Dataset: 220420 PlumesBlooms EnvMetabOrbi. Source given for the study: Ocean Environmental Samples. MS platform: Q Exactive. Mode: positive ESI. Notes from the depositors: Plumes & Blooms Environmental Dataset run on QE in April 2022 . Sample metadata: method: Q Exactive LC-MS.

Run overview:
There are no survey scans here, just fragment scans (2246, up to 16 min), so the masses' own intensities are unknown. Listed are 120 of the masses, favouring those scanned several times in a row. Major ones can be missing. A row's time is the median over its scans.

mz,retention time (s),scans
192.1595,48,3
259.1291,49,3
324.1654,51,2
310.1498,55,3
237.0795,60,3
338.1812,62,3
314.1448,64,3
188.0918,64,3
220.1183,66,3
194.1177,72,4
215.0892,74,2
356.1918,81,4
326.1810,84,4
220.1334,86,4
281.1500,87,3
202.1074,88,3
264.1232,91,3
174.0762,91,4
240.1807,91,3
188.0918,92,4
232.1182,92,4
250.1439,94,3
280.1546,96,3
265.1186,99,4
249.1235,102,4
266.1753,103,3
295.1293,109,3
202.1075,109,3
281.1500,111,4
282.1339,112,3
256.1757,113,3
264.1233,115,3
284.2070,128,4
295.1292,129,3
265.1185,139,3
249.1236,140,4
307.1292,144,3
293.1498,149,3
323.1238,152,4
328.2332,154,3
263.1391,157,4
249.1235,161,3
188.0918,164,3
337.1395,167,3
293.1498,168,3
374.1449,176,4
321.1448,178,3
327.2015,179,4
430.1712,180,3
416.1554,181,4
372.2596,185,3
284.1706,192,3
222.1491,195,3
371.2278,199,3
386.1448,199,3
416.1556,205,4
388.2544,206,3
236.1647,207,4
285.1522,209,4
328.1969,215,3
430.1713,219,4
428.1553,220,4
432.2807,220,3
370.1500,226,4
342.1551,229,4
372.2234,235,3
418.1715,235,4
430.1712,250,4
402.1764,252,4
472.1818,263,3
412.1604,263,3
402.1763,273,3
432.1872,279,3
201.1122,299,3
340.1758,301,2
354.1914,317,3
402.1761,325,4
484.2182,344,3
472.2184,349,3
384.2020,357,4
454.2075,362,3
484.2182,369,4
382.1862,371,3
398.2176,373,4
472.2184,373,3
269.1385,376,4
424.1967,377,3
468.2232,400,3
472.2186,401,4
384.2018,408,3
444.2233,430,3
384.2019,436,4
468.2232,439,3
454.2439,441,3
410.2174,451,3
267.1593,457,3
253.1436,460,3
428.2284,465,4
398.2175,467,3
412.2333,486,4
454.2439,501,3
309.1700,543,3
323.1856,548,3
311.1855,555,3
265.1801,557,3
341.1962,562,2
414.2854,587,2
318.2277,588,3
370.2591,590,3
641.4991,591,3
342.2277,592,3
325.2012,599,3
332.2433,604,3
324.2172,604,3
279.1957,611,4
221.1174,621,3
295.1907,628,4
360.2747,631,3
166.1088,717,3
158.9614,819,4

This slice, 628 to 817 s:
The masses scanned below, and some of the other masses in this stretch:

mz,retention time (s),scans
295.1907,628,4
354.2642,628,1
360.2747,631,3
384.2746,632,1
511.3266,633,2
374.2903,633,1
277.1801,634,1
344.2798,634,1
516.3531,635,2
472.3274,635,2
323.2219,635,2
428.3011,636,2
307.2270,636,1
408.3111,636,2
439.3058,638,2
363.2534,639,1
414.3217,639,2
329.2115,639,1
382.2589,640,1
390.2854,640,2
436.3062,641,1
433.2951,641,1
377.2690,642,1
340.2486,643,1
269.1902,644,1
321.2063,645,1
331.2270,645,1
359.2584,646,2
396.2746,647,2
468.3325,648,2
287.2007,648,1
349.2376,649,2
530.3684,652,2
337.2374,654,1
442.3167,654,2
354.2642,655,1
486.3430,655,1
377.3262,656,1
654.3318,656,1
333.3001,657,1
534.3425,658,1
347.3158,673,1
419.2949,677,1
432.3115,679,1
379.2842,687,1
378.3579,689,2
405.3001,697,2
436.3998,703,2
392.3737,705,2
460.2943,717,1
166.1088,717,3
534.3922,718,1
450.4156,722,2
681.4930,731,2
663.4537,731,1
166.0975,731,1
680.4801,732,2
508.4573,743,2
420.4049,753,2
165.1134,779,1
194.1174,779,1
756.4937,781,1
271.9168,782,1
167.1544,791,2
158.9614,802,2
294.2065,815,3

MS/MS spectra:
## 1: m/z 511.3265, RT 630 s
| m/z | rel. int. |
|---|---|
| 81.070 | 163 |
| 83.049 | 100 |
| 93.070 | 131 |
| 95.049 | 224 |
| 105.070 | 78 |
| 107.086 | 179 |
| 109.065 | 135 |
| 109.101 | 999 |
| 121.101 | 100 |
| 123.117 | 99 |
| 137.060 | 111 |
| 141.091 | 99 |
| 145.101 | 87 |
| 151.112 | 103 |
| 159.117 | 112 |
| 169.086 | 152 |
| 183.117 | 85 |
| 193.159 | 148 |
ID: Ion C28H47O8+, likely [M+H]+ of C28H46O8; structure open.
Assigned peaks:
  81.070 C6H9+
  83.049 C5H7O+
  93.070 C7H9+
  95.049 C6H7O+
  105.070 C8H9+
  107.086 C8H11+
  109.065 C7H9O+
  109.101 C8H13+
  121.101 C9H13+
  123.117 C9H15+
  137.060 C8H9O2+
  141.091 C8H13O2+
  145.101 C11H13+
  151.112 C10H15O+
  159.117 C12H15+
  169.086 C9H13O3+
  183.117 C14H15+
  193.159 C13H21O+

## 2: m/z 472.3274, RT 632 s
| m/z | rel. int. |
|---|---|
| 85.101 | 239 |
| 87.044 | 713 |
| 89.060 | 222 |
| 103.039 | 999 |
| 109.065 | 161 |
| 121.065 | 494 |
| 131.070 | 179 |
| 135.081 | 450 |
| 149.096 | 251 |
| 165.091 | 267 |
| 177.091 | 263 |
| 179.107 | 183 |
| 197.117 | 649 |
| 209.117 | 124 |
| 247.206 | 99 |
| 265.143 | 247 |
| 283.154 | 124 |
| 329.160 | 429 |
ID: [M+NH4]+ of C25H42O7; a weak lead is CCCCCCCCCc1ccc(OCCOCCOCCOCCOCC(=O)O)cc1 or something close to it.
Possible structures for C25H42O7 [M+NH4]+ (probability):
  CCCCCCCCCc1ccc(OCCOCCOCCOCCOCC(=O)O)cc1: 21%
  CCC(C)CCC(CC)c1ccc(OCCOCCOCCOCCOCC(=O)O)cc1: 9%
  CCCCCCC(C)(C)c1ccc(OCCOCCOCCOCCOCC(=O)O)cc1 (in silico): 5%
  other: 65%
Assigned peaks:
  85.101 C6H13+
  87.044 C4H7O2+
  103.039 C4H7O3+
  109.065 C7H9O+
  121.065 C8H9O+
  131.070 C6H11O3+
  135.081 C9H11O+
  149.096 C10H13O+
  165.091 C10H13O2+
  177.091 C11H13O2+
  179.107 C11H15O2+
  197.117 C11H17O3+
  209.117 C12H17O3+
  247.206 C17H27O+
  283.154 C15H23O5+
  329.160 C16H25O7+

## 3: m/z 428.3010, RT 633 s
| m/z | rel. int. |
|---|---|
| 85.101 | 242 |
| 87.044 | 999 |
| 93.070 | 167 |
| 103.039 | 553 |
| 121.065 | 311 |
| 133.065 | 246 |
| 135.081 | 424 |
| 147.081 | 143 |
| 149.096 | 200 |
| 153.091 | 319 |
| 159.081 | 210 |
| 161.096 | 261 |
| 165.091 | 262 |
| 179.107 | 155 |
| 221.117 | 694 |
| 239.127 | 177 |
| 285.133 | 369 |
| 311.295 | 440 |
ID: Ion formula C23H42NO6+; adduct and structure open.
Assigned peaks:
  85.101 C6H13+
  87.044 C4H7O2+
  93.070 C7H9+
  103.039 C4H7O3+
  121.065 C8H9O+
  133.065 C9H9O+
  135.081 C9H11O+
  147.081 C10H11O+
  149.096 C10H13O+
  153.091 C9H13O2+
  159.081 C11H11O+
  161.096 C11H13O+
  165.091 C10H13O2+
  179.107 C11H15O2+
  221.117 C13H17O3+
  239.127 C13H19O4+
  285.133 C14H21O6+
  311.295 C20H39O2+

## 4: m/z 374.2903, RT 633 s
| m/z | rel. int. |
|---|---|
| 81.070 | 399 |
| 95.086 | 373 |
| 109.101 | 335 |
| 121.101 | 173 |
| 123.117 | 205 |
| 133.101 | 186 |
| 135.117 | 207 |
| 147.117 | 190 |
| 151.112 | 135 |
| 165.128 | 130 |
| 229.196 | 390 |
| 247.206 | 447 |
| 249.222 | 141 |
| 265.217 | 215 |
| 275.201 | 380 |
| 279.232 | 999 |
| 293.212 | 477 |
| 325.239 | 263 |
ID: Ion C20H40NO5+, likely [M+NH4]+ of C20H36O5; structure open.
Assigned peaks:
  81.070 C6H9+
  95.086 C7H11+
  109.101 C8H13+
  121.101 C9H13+
  123.117 C9H15+
  133.101 C10H13+
  135.117 C10H15+
  147.117 C11H15+
  151.112 C10H15O+
  165.128 C11H17O+
  229.196 C17H25+
  247.206 C17H27O+
  249.222 C17H29O+
  265.217 C17H29O2+
  275.201 C18H27O2+
  279.232 C18H31O2+
  293.212 C18H29O3+

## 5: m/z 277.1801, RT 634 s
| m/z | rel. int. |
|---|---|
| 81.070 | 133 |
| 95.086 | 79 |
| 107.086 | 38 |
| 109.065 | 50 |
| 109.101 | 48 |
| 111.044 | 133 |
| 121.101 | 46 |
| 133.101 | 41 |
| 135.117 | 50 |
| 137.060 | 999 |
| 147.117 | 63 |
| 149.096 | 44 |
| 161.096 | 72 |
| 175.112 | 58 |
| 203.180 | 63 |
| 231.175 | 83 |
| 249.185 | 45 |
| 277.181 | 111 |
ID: Ion formula C17H25O3+; adduct and structure open.
Assigned peaks:
  81.070 C6H9+
  95.086 C7H11+
  109.065 C7H9O+
  109.101 C8H13+
  111.044 C6H7O2+
  121.101 C9H13+
  133.101 C10H13+
  135.117 C10H15+
  137.060 C8H9O2+
  147.117 C11H15+
  149.096 C10H13O+
  161.096 C11H13O+
  175.112 C12H15O+
  203.180 C15H23+ (C2H2O3 lost)
  231.175 C16H23O+ (CH2O2 lost)
  249.185 C16H25O2+ (CO lost)
  277.181 C17H25O3+ precursor

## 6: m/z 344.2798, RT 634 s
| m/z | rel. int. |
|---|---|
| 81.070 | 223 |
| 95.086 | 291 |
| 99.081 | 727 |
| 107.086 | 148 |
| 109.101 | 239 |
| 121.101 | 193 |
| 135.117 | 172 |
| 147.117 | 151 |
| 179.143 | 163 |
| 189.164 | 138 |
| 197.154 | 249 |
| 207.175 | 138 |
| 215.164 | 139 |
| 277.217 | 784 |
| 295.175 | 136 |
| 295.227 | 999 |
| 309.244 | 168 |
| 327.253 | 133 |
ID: Ion formula C19H38NO4+; adduct and structure open.
Assigned peaks:
  81.070 C6H9+
  95.086 C7H11+
  99.081 C6H11O+
  107.086 C8H11+
  109.101 C8H13+
  121.101 C9H13+
  135.117 C10H15+
  147.117 C11H15+
  179.143 C12H19O+
  189.164 C14H21+
  197.154 C12H21O2+
  215.164 C12H23O3+
  277.217 C18H29O2+
  295.227 C18H31O3+
  309.244 C19H33O3+ (H2O + NH3 lost)
  327.253 C19H35O4+ (NH3 lost)

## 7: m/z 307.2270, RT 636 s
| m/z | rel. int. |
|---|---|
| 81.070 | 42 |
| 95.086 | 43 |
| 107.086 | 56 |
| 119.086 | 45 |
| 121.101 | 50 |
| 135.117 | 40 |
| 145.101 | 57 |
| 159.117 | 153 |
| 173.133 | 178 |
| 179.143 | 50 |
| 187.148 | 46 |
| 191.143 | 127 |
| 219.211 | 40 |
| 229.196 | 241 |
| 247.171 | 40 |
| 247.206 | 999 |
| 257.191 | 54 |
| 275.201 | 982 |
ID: Ion C19H31O3+, likely [M+H]+ of C19H30O3; structure open.
Assigned peaks:
  81.070 C6H9+
  95.086 C7H11+
  107.086 C8H11+
  119.086 C9H11+
  121.101 C9H13+
  135.117 C10H15+
  145.101 C11H13+
  159.117 C12H15+
  173.133 C13H17+
  179.143 C12H19O+
  187.148 C14H19+
  191.143 C13H19O+
  229.196 C17H25+ (C2H6O3 lost)
  247.206 C17H27O+ (C2H4O2 lost)
  257.191 C18H25O+
  275.201 C18H27O2+ (CH4O lost)

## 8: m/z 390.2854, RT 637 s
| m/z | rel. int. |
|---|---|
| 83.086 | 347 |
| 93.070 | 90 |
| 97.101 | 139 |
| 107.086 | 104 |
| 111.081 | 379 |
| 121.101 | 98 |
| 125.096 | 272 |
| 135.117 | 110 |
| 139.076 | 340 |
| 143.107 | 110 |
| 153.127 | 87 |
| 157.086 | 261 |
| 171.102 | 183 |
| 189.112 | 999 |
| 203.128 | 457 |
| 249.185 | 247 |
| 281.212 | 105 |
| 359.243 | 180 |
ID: Ion C20H40NO6+, likely [M+NH4]+ of C20H36O6; structure open.
Assigned peaks:
  83.086 C6H11+
  93.070 C7H9+
  97.101 C7H13+
  107.086 C8H11+
  111.081 C7H11O+
  121.101 C9H13+
  125.096 C8H13O+
  135.117 C10H15+
  139.076 C8H11O2+
  143.107 C8H15O2+
  153.127 C10H17O+
  157.086 C8H13O3+
  171.102 C9H15O3+
  189.112 C9H17O4+
  203.128 C10H19O4+
  281.212 C17H29O3+
  359.243 C19H35O6+ (CH5N lost)

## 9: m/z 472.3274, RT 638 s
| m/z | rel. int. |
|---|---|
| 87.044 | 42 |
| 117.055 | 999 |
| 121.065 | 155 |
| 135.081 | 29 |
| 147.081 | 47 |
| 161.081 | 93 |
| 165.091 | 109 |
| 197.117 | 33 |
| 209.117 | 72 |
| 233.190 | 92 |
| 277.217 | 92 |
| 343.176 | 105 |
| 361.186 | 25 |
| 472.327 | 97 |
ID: Ion C25H46NO7+, likely [M+NH4]+ of C25H42O7; structure open. Likely class: Benzene and substituted derivatives.
Possible structures for C25H42O7 [M+NH4]+ (probability):
  COC(=O)COCCOCCOCCOCCOc1ccc(C(C)(C)CC(C)(C)C)cc1 (in silico): 21%
  CCCCCCCCc1ccc(OCCOCCOCCOCCOCC(=O)OC)cc1: 4%
  other: 75%
Assigned peaks:
  87.044 C4H7O2+
  117.055 C5H9O3+
  121.065 C8H9O+
  147.081 C10H11O+
  161.081 C7H13O4+
  165.091 C10H13O2+
  209.117 C12H17O3+
  233.190 C16H25O+
  277.217 C18H29O2+
  343.176 C17H27O7+
  472.327 C25H46NO7+ precursor

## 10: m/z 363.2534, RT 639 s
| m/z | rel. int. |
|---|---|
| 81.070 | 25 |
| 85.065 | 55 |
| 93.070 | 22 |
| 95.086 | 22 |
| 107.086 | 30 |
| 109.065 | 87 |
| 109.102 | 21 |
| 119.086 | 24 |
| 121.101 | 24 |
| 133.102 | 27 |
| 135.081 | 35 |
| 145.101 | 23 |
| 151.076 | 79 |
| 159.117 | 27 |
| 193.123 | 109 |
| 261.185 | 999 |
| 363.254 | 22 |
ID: Ion formula C22H35O4+; adduct and structure open.
Assigned peaks:
  85.065 C5H9O+
  109.065 C7H9O+
  151.076 C9H11O2+
  193.123 C12H17O2+
  261.185 C17H25O2+
  363.254 C22H35O4+ precursor

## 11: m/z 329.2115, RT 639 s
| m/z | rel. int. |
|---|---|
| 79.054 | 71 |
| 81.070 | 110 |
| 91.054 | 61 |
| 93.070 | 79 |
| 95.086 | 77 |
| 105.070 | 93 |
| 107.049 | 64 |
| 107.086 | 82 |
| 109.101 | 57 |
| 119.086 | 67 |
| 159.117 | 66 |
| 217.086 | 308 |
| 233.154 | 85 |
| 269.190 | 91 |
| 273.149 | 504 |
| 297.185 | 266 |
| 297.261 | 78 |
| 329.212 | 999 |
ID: Ion formula C21H29O3+; adduct and structure open.
Assigned peaks:
  79.054 C6H7+
  81.070 C6H9+
  91.054 C7H7+
  93.070 C7H9+
  95.086 C7H11+
  105.070 C8H9+
  107.049 C7H7O+
  107.086 C8H11+
  109.101 C8H13+
  119.086 C9H11+
  159.117 C12H15+
  217.086 C13H13O3+
  233.154 C15H21O2+ (C6H8O lost)
  269.190 C19H25O+ (C2H4O2 lost)
  273.149 C17H21O3+ (C4H8 lost)
  297.185 C20H25O2+ (CH4O lost)
  329.212 C21H29O3+ precursor

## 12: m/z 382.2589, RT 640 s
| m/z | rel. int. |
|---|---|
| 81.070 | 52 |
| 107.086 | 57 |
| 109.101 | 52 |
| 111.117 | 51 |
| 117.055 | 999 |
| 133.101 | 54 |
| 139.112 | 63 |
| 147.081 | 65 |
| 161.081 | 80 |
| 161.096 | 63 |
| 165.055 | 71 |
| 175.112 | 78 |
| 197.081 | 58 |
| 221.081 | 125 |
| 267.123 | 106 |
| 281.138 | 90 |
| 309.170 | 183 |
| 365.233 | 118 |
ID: Best ion formula, uncertain: C21H36NO5+.
Assigned peaks:
  81.070 C6H9+
  107.086 C8H11+
  109.101 C8H13+
  111.117 C8H15+
  117.055 C5H9O3+
  133.101 C10H13+
  139.112 C9H15O+
  147.081 C10H11O+
  161.081 C7H13O4+
  161.096 C11H13O+
  165.055 C9H9O3+
  175.112 C12H15O+
  197.081 C10H13O4+
  267.123 C14H19O5+
  281.138 C15H21O5+
  309.170 C17H25O5+ (C4H11N lost)
  365.233 C21H33O5+ (NH3 lost)

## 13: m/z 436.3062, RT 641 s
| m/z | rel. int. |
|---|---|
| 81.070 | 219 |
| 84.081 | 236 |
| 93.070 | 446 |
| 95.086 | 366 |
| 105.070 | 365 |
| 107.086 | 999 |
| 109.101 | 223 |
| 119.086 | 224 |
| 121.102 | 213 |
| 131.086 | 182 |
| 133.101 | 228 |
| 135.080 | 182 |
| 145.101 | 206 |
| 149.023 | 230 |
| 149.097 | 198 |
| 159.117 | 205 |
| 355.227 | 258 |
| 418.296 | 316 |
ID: Ion formula C25H42NO5+; adduct and structure open.
Assigned peaks:
  81.070 C6H9+
  84.081 C5H10N+
  93.070 C7H9+
  95.086 C7H11+
  105.070 C8H9+
  107.086 C8H11+
  109.101 C8H13+
  119.086 C9H11+
  121.102 C9H13+
  131.086 C10H11+
  133.101 C10H13+
  135.080 C9H11O+
  145.101 C11H13+
  149.023 C8H5O3+
  149.097 C10H13O+
  159.117 C12H15+
  355.227 C23H31O3+
  418.296 C25H40NO4+ (H2O lost)

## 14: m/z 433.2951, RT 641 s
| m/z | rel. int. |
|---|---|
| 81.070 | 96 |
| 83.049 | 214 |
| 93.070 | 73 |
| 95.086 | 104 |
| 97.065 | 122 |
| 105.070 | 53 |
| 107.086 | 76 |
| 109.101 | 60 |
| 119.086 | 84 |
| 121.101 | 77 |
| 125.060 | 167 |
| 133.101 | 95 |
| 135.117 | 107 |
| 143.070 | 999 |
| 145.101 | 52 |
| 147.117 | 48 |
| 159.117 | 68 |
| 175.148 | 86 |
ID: Ion formula C26H41O5+; adduct and structure open.
Assigned peaks:
  81.070 C6H9+
  83.049 C5H7O+
  93.070 C7H9+
  95.086 C7H11+
  97.065 C6H9O+
  105.070 C8H9+
  107.086 C8H11+
  109.101 C8H13+
  119.086 C9H11+
  121.101 C9H13+
  125.060 C7H9O2+
  133.101 C10H13+
  135.117 C10H15+
  143.070 C7H11O3+
  145.101 C11H13+
  147.117 C11H15+
  159.117 C12H15+
  175.148 C13H19+

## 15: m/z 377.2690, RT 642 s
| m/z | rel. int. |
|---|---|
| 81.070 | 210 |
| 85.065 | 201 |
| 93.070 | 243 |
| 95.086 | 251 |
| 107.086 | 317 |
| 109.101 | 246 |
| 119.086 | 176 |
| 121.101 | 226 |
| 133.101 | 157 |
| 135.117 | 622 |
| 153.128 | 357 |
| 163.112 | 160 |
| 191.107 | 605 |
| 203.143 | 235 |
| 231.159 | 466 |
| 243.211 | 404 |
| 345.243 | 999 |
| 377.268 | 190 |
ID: Ion formula C23H37O4+; adduct and structure open.
Assigned peaks:
  81.070 C6H9+
  85.065 C5H9O+
  93.070 C7H9+
  95.086 C7H11+
  107.086 C8H11+
  109.101 C8H13+
  119.086 C9H11+
  121.101 C9H13+
  133.101 C10H13+
  135.117 C10H15+
  153.128 C10H17O+
  163.112 C11H15O+
  191.107 C12H15O2+
  203.143 C14H19O+
  231.159 C12H23O4+
  243.211 C18H27+
  345.243 C22H33O3+ (CH4O lost)
  377.268 C23H37O4+ precursor

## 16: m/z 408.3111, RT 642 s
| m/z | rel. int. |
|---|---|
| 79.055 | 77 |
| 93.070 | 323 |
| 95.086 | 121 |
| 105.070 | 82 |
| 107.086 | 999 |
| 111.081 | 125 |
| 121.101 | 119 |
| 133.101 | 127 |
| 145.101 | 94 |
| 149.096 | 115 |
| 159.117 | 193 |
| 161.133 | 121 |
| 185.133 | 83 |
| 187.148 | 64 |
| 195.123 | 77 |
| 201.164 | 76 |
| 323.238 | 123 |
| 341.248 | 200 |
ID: Ion formula C24H42NO4+; adduct and structure open.
Assigned peaks:
  79.055 C6H7+
  93.070 C7H9+
  95.086 C7H11+
  105.070 C8H9+
  107.086 C8H11+
  111.081 C7H11O+
  121.101 C9H13+
  133.101 C10H13+
  145.101 C11H13+
  149.096 C10H13O+
  159.117 C12H15+
  161.133 C12H17+
  185.133 C14H17+
  187.148 C14H19+
  201.164 C15H21+
  323.238 C23H31O+
  341.248 C23H33O2+

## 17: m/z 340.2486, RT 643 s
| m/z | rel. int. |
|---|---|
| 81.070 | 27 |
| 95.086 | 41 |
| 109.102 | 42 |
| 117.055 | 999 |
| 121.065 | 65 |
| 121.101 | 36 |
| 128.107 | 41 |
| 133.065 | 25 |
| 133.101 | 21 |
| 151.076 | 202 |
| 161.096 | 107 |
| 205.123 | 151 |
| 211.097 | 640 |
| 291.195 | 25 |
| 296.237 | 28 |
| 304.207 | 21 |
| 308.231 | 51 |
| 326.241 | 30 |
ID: Ion C19H34NO4+, likely [M+NH4]+ of C19H30O4; structure open. Likely class: Benzene and substituted derivatives.
Possible structures for C19H30O4 [M+NH4]+ (probability):
  COC(=O)COCCOc1ccc(C(C)(C)CC(C)(C)C)cc1 (in silico): 7%
  methyl 2-[2-[4-(2-methylheptan-2-yl)phenoxy]ethoxy]acetate, CCCCCC(C)(C)c1ccc(OCCOCC(=O)OC)cc1: 3%
  other: 90%
Assigned peaks:
  95.086 C7H11+
  109.102 C8H13+
  117.055 C5H9O3+
  121.065 C8H9O+
  151.076 C9H11O2+
  161.096 C11H13O+
  211.097 C11H15O4+

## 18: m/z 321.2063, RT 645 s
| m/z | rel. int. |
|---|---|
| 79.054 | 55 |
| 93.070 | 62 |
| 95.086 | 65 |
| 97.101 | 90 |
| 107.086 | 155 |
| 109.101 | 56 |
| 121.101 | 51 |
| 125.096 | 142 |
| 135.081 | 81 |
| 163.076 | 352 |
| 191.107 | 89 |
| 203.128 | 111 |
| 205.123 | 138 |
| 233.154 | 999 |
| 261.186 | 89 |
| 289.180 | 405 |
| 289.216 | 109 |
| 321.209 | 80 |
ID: Ion C19H29O4+, likely [M+H]+ of C19H28O4; structure open.
Assigned peaks:
  79.054 C6H7+
  93.070 C7H9+
  95.086 C7H11+
  97.101 C7H13+
  107.086 C8H11+
  109.101 C8H13+
  121.101 C9H13+
  125.096 C8H13O+
  135.081 C9H11O+
  163.076 C10H11O2+
  191.107 C12H15O2+
  203.128 C10H19O4+
  205.123 C13H17O2+
  233.154 C15H21O2+ (C4H8O2 lost)
  261.186 C17H25O2+ (C2H4O2 lost)
  289.180 C18H25O3+ (CH4O lost)
  321.209 C19H29O4+ precursor

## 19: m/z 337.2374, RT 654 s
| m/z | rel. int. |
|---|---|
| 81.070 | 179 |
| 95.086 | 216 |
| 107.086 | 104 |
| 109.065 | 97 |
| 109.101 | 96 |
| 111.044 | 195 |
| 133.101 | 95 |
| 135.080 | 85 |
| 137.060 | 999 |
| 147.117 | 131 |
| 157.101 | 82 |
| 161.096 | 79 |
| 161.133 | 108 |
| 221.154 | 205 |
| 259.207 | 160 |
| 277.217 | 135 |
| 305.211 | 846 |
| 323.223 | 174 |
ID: Ion formula C20H33O4+; adduct and structure open.
Assigned peaks:
  81.070 C6H9+
  95.086 C7H11+
  107.086 C8H11+
  109.065 C7H9O+
  109.101 C8H13+
  111.044 C6H7O2+
  133.101 C10H13+
  135.080 C9H11O+
  137.060 C8H9O2+
  147.117 C11H15+
  157.101 C12H13+
  161.096 C11H13O+
  161.133 C12H17+
  221.154 C14H21O2+
  259.207 C18H27O+ (C2H6O3 lost)
  277.217 C18H29O2+ (C2H4O2 lost)
  305.211 C19H29O3+ (CH4O lost)
  323.223 C19H31O4+ (CH2 lost)

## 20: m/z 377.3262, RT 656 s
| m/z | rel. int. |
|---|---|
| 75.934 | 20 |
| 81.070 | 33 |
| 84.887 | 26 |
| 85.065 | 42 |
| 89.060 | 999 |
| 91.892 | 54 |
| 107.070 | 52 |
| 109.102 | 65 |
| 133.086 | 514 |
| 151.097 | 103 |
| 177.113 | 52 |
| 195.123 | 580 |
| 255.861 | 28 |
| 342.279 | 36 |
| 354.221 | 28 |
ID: Ion C21H45O5+, likely [M+H]+ of C21H44O5; structure open. Likely class: Organooxygen compounds.
Possible structures for C21H44O5 [M+H]+ (probability):
  2-[2-[2-(2-tridecoxyethoxy)ethoxy]ethoxy]ethanol, CCCCCCCCCCCCCOCCOCCOCCOCCO: 46%
  2-[2-[2-[2-(11-methyldodecoxy)ethoxy]ethoxy]ethoxy]ethanol, CC(C)CCCCCCCCCCOCCOCCOCCOCCO: 3%
  other: 51%
Assigned peaks:
  85.065 C5H9O+
  107.070 C4H11O3+
  109.102 C8H13+
  151.097 C6H15O4+
  195.123 C8H19O5+

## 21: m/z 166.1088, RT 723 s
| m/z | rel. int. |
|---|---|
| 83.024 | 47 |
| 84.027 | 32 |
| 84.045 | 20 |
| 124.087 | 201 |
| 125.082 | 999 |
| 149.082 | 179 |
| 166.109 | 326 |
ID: Ion formula C7H12N5+; adduct and structure open.
Assigned peaks:
  124.087 C6H10N3+ (CH2N2 lost)
  125.082 C5H9N4+ (C2H3N lost)
  149.082 C7H9N4+ (NH3 lost)
  166.109 C7H12N5+ precursor

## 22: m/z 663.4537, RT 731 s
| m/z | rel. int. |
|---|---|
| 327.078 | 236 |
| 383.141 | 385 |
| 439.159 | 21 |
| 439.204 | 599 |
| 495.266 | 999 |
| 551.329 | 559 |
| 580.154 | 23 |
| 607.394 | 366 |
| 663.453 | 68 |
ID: Tris(2,4-di-tert-butylphenyl)phosphate, C42H63O4P, [M+H]+, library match (level 2). SMILES CC(C)(C)c1ccc(OP(=O)(Oc2ccc(C(C)(C)C)cc2C(C)(C)C)Oc2ccc(C(C)(C)C)cc2C(C)(C)C)c(C(C)(C)C)c1. Belongs to Organic phosphoric acids and derivatives.
Assigned peaks:
  383.141 C22H24O4P+
  439.204 C26H32O4P+
  495.266 C30H40O4P+
  551.329 C34H48O4P+
  663.453 C42H64O4P+ precursor

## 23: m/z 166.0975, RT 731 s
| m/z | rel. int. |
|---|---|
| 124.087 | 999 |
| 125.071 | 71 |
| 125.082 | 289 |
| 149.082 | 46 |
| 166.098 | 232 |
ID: Ion C8H12N3O+, likely [M+H]+ of C8H11N3O; structure open. Likely class: Organonitrogen compounds.
Possible structures for C8H11N3O [M+H]+ (probability):
  N-(2,5-dimethylpyrimidin-4-yl)acetamide, CC(=O)Nc1nc(C)ncc1C (in silico): 8%
  N-(2,6-dimethylpyrimidin-4-yl)acetamide, CC(=O)Nc1cc(C)nc(C)n1 (in silico): 6%
  N-(4,6-dimethylpyrimidin-2-yl)acetamide, CC(=O)Nc1nc(C)cc(C)n1: 6%
  other: 80%
Assigned peaks:
  124.087 C6H10N3+ (C2H2O lost)
  125.071 C6H9N2O+ (C2H3N lost)
  166.098 C8H12N3O+ precursor

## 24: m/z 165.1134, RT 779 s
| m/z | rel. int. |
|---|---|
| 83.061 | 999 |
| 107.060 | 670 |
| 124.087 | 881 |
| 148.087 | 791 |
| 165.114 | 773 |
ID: Ion formula C8H13N4+; adduct and structure open.
Assigned peaks:
  83.061 C4H7N2+ (C4H6N2 lost)
  107.060 C6H7N2+ (C2H6N2 lost)
  124.087 C6H10N3+ (C2H3N lost)
  148.087 C8H10N3+ (NH3 lost)
  165.114 C8H13N4+ precursor

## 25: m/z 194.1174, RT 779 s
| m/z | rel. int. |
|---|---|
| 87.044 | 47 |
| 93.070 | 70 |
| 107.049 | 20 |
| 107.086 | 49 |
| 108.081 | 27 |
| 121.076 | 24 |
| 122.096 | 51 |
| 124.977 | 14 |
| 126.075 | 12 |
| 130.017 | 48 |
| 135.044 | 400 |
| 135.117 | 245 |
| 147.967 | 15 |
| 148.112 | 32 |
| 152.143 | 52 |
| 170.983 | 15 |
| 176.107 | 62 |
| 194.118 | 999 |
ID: Ion C11H16NO2+, likely [M+H]+ of C11H15NO2; structure open.
Assigned peaks:
  87.044 C4H7O2+
  93.070 C7H9+
  107.049 C7H7O+ (C4H9NO lost)
  107.086 C8H11+ (C3H5NO2 lost)
  108.081 C7H10N+ (C4H6O2 lost)
  122.096 C8H12N+ (C3H4O2 lost)
  135.044 C8H7O2+ (C3H9N lost)
  135.117 C10H15+ (CHNO2 lost)
  148.112 C10H14N+ (CH2O2 lost)
  176.107 C11H14NO+ (H2O lost)
  194.118 C11H16NO2+ precursor

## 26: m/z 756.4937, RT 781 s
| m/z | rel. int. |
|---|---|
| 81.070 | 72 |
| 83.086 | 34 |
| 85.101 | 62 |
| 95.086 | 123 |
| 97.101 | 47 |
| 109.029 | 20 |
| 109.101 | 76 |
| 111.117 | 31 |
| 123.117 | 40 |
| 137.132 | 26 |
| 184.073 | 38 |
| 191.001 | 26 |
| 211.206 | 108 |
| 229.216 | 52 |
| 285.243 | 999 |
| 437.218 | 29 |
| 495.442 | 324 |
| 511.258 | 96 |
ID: sulfoquinovosyldiacylglycerol; SQDG 14:0_14:0; C37H70O12S; [M+NH4]+. Branching and the place of the chain on the backbone are not determined.
Assigned peaks:
  81.070 C6H9+
  85.101 C6H13+
  95.086 C7H11+
  97.101 C7H13+
  109.101 C8H13+
  123.117 C9H15+
  211.206 C14H27O+
  229.216 C14H29O2+
  285.243 C17H33O3+
  495.442 C31H59O4+
  511.258 C23H43O10S+

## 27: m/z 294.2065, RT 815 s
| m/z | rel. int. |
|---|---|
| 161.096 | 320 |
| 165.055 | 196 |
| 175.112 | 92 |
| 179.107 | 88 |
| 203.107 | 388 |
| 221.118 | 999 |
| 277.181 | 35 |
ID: Ion formula C17H28NO3+; adduct and structure open. Likely class: Benzene and substituted derivatives.
Assigned peaks:
  161.096 C11H13O+
  165.055 C9H9O3+
  175.112 C12H15O+
  179.107 C11H15O2+
  221.118 C13H17O3+ (C4H11N lost)

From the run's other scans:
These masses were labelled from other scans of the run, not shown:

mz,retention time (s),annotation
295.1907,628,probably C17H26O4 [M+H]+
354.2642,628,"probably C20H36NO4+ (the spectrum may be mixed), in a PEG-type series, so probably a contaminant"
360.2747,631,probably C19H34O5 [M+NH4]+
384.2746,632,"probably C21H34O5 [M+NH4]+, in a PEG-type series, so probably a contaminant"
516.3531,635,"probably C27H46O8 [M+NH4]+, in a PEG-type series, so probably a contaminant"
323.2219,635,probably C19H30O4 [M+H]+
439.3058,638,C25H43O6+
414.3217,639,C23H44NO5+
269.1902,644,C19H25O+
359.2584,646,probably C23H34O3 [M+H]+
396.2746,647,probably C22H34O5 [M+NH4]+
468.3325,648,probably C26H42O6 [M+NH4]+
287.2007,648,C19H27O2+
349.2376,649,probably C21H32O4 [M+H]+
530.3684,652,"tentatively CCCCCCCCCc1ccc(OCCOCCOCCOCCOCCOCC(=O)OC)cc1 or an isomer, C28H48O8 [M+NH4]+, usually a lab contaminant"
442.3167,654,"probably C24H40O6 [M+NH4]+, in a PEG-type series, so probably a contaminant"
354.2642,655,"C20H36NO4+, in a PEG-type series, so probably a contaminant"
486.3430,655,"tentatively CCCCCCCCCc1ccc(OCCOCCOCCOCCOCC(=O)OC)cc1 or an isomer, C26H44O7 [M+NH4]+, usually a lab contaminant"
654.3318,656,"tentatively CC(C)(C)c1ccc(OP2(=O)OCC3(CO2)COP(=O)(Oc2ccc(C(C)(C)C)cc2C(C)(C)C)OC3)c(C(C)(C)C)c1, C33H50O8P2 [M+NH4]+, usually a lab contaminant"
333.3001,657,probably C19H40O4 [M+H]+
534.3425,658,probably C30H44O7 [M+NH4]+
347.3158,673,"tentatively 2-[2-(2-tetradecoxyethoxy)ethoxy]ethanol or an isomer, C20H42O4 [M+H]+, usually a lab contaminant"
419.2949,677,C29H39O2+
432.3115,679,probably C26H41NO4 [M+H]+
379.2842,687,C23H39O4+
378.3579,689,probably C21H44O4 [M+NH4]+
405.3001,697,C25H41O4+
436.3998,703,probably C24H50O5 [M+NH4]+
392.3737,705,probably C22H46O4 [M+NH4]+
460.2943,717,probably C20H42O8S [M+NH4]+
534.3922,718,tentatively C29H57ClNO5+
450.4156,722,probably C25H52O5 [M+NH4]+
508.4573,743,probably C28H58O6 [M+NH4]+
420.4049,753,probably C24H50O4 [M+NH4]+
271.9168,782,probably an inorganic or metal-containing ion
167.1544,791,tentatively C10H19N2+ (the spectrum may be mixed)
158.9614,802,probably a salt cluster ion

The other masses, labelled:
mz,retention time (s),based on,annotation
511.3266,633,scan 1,probably C28H46O8 [M+H]+
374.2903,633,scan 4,probably C20H36O5 [M+NH4]+
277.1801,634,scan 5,C17H25O3+
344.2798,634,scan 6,C19H38NO4+
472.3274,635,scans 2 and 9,"tentatively CCCCCCCCCc1ccc(OCCOCCOCCOCCOCC(=O)O)cc1 or an isomer, C25H42O7 [M+NH4]+, usually a lab contaminant"
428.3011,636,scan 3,"C23H42NO6+, in a PEG-type series, so probably a contaminant"
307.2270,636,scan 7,probably C19H30O3 [M+H]+
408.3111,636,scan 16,C24H42NO4+
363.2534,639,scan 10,C22H35O4+
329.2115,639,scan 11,C21H29O3+
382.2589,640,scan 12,tentatively C21H36NO5+
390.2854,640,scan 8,probably C20H36O6 [M+NH4]+
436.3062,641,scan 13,C25H42NO5+
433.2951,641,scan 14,C26H41O5+
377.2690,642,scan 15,C23H37O4+
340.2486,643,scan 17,"probably C19H30O4 [M+NH4]+, in a PEG-type series, so probably a contaminant"
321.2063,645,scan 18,probably C19H28O4 [M+H]+
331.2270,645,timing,probably [M+H-H2O]+ of the molecule that gives 349.2376 (C21H32O4)
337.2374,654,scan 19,C20H33O4+
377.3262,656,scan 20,probably C21H44O5 [M+H]+
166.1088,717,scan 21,C7H12N5+
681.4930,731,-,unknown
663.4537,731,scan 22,"putatively Tris(2,4-di-tert-butylphenyl)phosphate, C42H63O4P [M+H]+, usually a lab contaminant"
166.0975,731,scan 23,probably C8H11N3O [M+H]+
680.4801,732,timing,"probably [M+NH4]+ of the molecule that gives 663.4537 (putatively Tris(2,4-di-tert-butylphenyl)phosphate), usually a lab contaminant"
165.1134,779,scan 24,C8H13N4+
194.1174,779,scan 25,probably C11H15NO2 [M+H]+
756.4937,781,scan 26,"SQDG 14:0_14:0, C37H70O12S [M+NH4]+"
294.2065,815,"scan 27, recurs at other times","C17H28NO3+ (perhaps background, or a peak's tail)"

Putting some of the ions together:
- At 649 s, 2 masses probably come from one molecule, C21H32O4: 349.2376 [M+H]+ and 331.2270 [M+H-H2O]+.
- At 731 s, 2 masses probably come from one molecule, putatively Tris(2,4-di-tert-butylphenyl)phosphate (C42H63O4P), usually a lab contaminant: 663.4537 [M+H]+ and 680.4801 [M+NH4]+.